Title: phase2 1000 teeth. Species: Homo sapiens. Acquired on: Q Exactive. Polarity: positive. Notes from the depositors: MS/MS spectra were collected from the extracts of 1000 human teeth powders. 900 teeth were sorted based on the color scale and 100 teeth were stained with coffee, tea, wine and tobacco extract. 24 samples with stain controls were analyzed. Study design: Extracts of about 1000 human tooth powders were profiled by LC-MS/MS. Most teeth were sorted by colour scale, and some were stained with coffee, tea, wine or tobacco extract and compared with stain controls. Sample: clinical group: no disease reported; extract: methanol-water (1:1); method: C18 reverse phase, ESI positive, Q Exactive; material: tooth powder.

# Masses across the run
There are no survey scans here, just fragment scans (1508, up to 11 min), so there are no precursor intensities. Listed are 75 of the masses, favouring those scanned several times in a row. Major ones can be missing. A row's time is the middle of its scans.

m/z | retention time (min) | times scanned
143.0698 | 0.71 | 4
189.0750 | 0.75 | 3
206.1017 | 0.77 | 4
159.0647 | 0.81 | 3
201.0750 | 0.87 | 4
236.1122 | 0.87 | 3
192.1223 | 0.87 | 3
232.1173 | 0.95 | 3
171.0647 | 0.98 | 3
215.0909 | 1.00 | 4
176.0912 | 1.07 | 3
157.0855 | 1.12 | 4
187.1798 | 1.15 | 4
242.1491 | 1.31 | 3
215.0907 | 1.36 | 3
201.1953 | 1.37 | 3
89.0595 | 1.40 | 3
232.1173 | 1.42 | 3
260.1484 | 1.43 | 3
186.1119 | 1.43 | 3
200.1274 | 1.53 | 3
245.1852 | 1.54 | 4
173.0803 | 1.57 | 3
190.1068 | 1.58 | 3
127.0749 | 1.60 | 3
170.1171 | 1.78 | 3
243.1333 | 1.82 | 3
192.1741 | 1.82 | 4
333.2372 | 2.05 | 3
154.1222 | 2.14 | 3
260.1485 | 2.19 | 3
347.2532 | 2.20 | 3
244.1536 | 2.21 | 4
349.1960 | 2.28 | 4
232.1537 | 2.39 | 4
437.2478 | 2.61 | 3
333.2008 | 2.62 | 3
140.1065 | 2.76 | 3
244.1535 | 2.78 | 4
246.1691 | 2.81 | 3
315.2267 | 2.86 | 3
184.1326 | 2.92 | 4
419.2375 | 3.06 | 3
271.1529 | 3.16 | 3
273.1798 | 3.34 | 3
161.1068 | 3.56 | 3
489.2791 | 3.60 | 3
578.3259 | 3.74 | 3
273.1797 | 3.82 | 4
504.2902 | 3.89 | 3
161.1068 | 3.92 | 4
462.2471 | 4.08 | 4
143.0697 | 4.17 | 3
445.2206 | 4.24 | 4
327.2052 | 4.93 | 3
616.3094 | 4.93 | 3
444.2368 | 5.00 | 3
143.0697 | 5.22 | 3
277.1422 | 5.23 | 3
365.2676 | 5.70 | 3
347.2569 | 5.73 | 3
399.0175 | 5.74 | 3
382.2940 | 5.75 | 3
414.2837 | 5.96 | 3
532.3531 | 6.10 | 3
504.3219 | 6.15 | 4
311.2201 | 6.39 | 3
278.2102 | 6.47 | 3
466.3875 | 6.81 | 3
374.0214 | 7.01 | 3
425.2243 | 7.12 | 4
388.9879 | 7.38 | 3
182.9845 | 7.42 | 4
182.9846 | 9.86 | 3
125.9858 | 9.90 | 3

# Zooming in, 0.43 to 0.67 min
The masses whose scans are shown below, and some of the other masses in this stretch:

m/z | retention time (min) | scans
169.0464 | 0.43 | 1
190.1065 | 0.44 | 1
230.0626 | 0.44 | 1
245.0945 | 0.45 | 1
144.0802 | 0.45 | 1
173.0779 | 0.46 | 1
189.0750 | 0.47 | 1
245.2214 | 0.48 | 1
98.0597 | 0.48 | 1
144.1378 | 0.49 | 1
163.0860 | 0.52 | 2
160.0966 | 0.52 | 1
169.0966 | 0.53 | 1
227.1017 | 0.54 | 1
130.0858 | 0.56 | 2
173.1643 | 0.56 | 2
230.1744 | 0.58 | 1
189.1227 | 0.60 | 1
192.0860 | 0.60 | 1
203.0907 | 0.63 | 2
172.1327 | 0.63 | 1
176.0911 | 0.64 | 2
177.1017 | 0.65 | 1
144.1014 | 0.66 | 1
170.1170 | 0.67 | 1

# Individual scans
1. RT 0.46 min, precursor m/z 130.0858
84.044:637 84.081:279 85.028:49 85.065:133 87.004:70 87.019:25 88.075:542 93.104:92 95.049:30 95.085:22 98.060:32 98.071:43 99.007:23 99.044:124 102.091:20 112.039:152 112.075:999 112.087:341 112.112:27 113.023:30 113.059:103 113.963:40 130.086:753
C6H12NO2+; most likely C6H11NO2 as [M+H]+. No structure assigned.
Ranked candidates for C6H11NO2 [M+H]+: N-ethyl-3-oxobutanamide, CCNC(=O)CC(C)=O (0.05); N,N-Dimethylacetoacetamide, CC(=O)CC(=O)N(C)C (0.05); not listed (0.90)
Fragment ions: m/z 130.086 C6H12NO2+ precursor; m/z 113.059 C6H9O2+ (NH3 lost); m/z 112.075 C6H10NO+ (H2O lost); m/z 99.044 C5H7O2+ (CH5N lost); m/z 88.075 C4H10NO+ (C2H2O lost); m/z 85.065 C5H9O+ (CH3NO lost); m/z 85.028 C4H5O2+ (C2H7N lost); m/z 84.081 C5H10N+ (CH2O2 lost); m/z 84.044 C4H6NO+ (C2H6O lost)

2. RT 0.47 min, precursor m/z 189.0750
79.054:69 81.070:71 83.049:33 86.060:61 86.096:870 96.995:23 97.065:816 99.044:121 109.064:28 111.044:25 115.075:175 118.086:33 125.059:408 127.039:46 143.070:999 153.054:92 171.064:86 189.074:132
Precursor loses CH2O2 to 143.070, CH2O2 + H2O to 125.059, C2H2O3 to 115.075. By mass alone: 143.070 C7H11O3+, 125.059 C7H9O2+, 115.075 C6H11O2+, 99.044 C5H7O2+, 97.065 C6H9O+, 86.060 C4H8NO+, 81.070 C6H9+, 79.054 C6H7+. No confident formula. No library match.

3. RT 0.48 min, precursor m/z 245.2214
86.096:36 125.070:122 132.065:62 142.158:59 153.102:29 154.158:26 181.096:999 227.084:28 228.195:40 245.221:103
By mass alone: 142.158 C9H20N+. No confident formula. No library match.

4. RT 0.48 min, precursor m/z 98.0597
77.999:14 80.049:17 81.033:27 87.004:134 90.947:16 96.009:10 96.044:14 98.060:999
C5H8NO+; most likely C5H7NO as [M+H]+. No structure assigned.

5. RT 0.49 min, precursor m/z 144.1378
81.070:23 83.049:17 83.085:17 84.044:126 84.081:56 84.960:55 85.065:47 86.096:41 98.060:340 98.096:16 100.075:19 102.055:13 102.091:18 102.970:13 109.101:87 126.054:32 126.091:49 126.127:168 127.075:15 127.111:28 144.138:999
C8H18NO+; most likely C8H17NO as [M+H]+. No structure assigned.

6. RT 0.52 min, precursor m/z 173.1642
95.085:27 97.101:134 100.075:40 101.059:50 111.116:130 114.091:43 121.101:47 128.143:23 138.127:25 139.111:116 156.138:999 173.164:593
Ion formula C9H21N2O+; adduct and structure open.
Fragment ions: m/z 173.164 C9H21N2O+ precursor; m/z 156.138 C9H18NO+ (NH3 lost); m/z 114.091 C6H12NO+ (C3H9N lost); m/z 111.116 C8H15+ (CH6N2O lost); m/z 100.075 C5H10NO+ (C4H11N lost); m/z 97.101 C7H13+ (C2H8N2O lost)

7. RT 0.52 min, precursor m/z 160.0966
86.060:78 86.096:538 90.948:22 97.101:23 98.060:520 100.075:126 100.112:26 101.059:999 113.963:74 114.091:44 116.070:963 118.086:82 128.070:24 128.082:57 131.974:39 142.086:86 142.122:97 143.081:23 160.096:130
C7H14NO3+; most likely C7H13NO3 as [M+H]+. No structure assigned.
Fragment ions: m/z 160.096 C7H14NO3+ precursor; m/z 142.086 C7H12NO2+ (H2O lost); m/z 118.086 C5H12NO2+ (C2H2O lost); m/z 116.070 C5H10NO2+ (C2H4O lost); m/z 114.091 C6H12NO+ (CH2O2 lost); m/z 101.059 C5H9O2+ (C2H5NO lost); m/z 100.075 C5H10NO+ (C2H4O2 lost); m/z 98.060 C5H8NO+ (C2H6O2 lost); m/z 86.096 C5H12N+ (C2H2O3 lost); m/z 86.060 C4H8NO+ (C3H6O2 lost)

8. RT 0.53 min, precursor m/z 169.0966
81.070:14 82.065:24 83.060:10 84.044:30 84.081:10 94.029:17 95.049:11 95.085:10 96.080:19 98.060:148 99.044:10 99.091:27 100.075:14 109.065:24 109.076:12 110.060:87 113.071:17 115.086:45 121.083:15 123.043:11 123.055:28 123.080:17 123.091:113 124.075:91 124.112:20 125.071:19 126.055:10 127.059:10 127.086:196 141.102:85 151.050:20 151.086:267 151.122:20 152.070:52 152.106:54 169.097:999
Ion formula C8H13N2O2+; adduct and structure open.
Fragment ions: m/z 169.097 C8H13N2O2+ precursor; m/z 152.070 C8H10NO2+ (NH3 lost); m/z 151.086 C8H11N2O+ (H2O lost); m/z 141.102 C7H13N2O+ (CO lost); m/z 127.086 C6H11N2O+ (C2H2O lost); m/z 125.071 C6H9N2O+ (C2H4O lost); m/z 124.075 C7H10NO+ (CH3NO lost); m/z 123.091 C7H11N2+ (CH2O2 lost); m/z 123.055 C6H7N2O+ (C2H6O lost); m/z 123.043 C7H7O2+ (CH6N2 lost); m/z 115.086 C5H11N2O+ (C3H2O lost); m/z 113.071 C5H9N2O+ (C3H4O lost); m/z 110.060 C6H8NO+ (C2H5NO lost); m/z 109.076 C6H9N2+ (C2H4O2 lost); m/z 109.065 C7H9O+ (CH4N2O lost); m/z 100.075 C5H10NO+ (C3H3NO lost); m/z 99.091 C5H11N2+ (C3H2O2 lost); m/z 98.060 C5H8NO+ (C3H5NO lost); m/z 96.080 C6H10N+ (C2H3NO2 lost); m/z 95.049 C6H7O+ (C2H6N2O lost); m/z 94.029 C5H4NO+ (C3H9NO lost); m/z 84.044 C4H6NO+ (C4H7NO lost); m/z 82.065 C5H8N+ (C3H5NO2 lost); m/z 81.070 C6H9+ (C2H4N2O2 lost)

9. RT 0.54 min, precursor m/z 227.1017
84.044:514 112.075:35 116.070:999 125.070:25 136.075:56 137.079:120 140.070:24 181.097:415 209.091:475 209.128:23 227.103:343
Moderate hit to PyroGlu-Pro, O=C1CCC(C(=O)N2CCCC2C(=O)O)N1; C10H14N2O4 as [M+H]+. The formula is firmer than the structure. Compound class: Organic acids and derivatives > Carboxylic acids and derivatives.
Fragment ions: m/z 227.103 C10H15N2O4+ precursor; m/z 209.091 C10H13N2O3+ (H2O lost); m/z 181.097 C9H13N2O2+ (CH2O2 lost); m/z 136.075 C8H10NO+ (C2H5NO3 lost); m/z 116.070 C5H10NO2+; m/z 84.044 C4H6NO+

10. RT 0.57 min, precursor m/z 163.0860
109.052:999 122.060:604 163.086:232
Ion formula C9H11N2O+; adduct and structure open.
Fragment ions: m/z 163.086 C9H11N2O+ precursor; m/z 122.060 C7H8NO+ (C2H3N lost); m/z 109.052 C6H7NO+•

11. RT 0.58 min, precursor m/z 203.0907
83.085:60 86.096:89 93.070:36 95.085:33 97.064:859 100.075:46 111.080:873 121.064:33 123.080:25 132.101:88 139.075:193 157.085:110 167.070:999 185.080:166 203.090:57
C9H15O5+; most likely C9H14O5 as [M+H]+. No structure assigned.
Fragment ions: m/z 203.090 C9H15O5+ precursor; m/z 185.080 C9H13O4+ (H2O lost); m/z 167.070 C9H11O3+ (2 H2O lost); m/z 157.085 C8H13O3+ (CH2O2 lost); m/z 139.075 C8H11O2+ (CH2O2 + H2O lost); m/z 111.080 C7H11O+ (C2H4O4 lost); m/z 97.064 C6H9O+; m/z 83.085 C6H11+

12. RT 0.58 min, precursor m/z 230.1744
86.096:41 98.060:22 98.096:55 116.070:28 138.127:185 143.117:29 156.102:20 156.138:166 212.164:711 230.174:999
C12H24NO3+; most likely C12H23NO3 as [M+H]+. No structure assigned.
Fragment ions: m/z 230.174 C12H24NO3+ precursor; m/z 212.164 C12H22NO2+ (H2O lost); m/z 156.138 C9H18NO+ (C3H6O2 lost); m/z 138.127 C9H16N+ (C3H8O3 lost); m/z 98.096 C6H12N+; m/z 86.096 C5H12N+

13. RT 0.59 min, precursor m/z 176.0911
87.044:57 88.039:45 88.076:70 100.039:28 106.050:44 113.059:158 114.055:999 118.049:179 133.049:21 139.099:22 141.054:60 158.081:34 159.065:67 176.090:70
C7H14NO4+; most likely C7H13NO4 as [M+H]+. No structure assigned.
Ranked candidates for C7H13NO4 [M+H]+: CC(CC(=O)O)NC(C)C(=O)O (0.10); 2-(butanoylamino)-3-hydroxypropanoic acid, CCCC(=O)NC(CO)C(=O)O (in silico) (0.05); CC(=O)CCNC(CO)C(=O)O (in silico) (0.03); not listed (0.82)
Fragment ions: m/z 176.090 C7H14NO4+ precursor; m/z 159.065 C7H11O4+ (NH3 lost); m/z 141.054 C7H9O3+ (H2O + NH3 lost); m/z 118.049 C4H8NO3+ (C3H6O lost); m/z 114.055 C5H8NO2+ (C2H6O2 lost); m/z 113.059 C6H9O2+ (CH5NO2 lost); m/z 106.050 C3H8NO3+ (C4H6O lost); m/z 88.076 C4H10NO+ (C3H4O3 lost); m/z 88.039 C3H6NO2+ (C4H8O2 lost); m/z 87.044 C4H7O2+ (C3H7NO2 lost)

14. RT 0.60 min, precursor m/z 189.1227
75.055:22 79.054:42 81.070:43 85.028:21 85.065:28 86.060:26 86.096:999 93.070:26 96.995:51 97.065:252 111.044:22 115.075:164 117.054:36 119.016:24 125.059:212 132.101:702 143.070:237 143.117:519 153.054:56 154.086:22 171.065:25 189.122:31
C8H17N2O3+; most likely C8H16N2O3 as [M+H]+. No structure assigned. Class: Carboxylic acids and derivatives.
Ranked candidates for C8H16N2O3 [M+H]+: Gly-Ile, CCC(C)C(NC(=O)CN)C(=O)O (0.15); Gly-Leu, CC(C)CC(NC(=O)CN)C(=O)O (0.12); not listed (0.73)
Fragment ions: m/z 189.122 C8H17N2O3+ precursor; m/z 143.117 C7H15N2O+ (CH2O2 lost); m/z 143.070 C7H11O3+ (CH6N2 lost); m/z 132.101 C6H14NO2+ (C2H3NO lost); m/z 125.059 C7H9O2+; m/z 115.075 C6H11O2+ (C2H6N2O lost); m/z 97.065 C6H9O+ (C2H8N2O2 lost); m/z 86.096 C5H12N+; m/z 81.070 C6H9+; m/z 79.054 C6H7+

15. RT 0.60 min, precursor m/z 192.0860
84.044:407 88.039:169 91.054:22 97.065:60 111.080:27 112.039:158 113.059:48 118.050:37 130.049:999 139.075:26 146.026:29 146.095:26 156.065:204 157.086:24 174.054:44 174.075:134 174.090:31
C7H14NO5+; most likely C7H13NO5 as [M+H]+. No structure assigned.
Fragment ions: m/z 174.075 C7H12NO4+ (H2O lost); m/z 156.065 C7H10NO3+ (2 H2O lost); m/z 130.049 C5H8NO3+ (C2H6O2 lost); m/z 113.059 C6H9O2+ (CH5NO3 lost); m/z 112.039 C5H6NO2+; m/z 97.065 C6H9O+ (CH5NO4 lost); m/z 88.039 C3H6NO2+; m/z 84.044 C4H6NO+

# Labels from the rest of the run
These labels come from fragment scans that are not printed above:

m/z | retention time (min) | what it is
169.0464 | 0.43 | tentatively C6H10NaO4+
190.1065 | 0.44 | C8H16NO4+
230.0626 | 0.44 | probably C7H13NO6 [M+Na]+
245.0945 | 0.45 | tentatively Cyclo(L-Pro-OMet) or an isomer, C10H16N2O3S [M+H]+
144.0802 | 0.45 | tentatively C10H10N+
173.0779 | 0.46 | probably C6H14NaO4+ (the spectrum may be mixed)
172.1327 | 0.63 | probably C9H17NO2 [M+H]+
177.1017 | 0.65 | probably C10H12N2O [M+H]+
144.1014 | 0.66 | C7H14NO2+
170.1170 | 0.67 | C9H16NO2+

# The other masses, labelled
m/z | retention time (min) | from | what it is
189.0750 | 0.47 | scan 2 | unknown
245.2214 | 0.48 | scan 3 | unknown
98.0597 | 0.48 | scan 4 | probably C5H7NO [M+H]+
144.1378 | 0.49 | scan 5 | probably C8H17NO [M+H]+
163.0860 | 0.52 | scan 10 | C9H11N2O+
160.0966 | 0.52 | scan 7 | probably C7H13NO3 [M+H]+
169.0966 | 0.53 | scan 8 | C8H13N2O2+
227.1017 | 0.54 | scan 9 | tentatively PyroGlu-Pro or an isomer, C10H14N2O4 [M+H]+
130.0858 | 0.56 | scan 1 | probably C6H11NO2 [M+H]+
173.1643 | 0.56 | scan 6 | C9H21N2O+
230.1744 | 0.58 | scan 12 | probably C12H23NO3 [M+H]+
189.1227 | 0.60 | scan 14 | probably C8H16N2O3 [M+H]+
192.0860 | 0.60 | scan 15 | probably C7H13NO5 [M+H]+
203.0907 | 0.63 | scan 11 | probably C9H14O5 [M+H]+
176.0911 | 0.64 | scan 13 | probably C7H13NO4 [M+H]+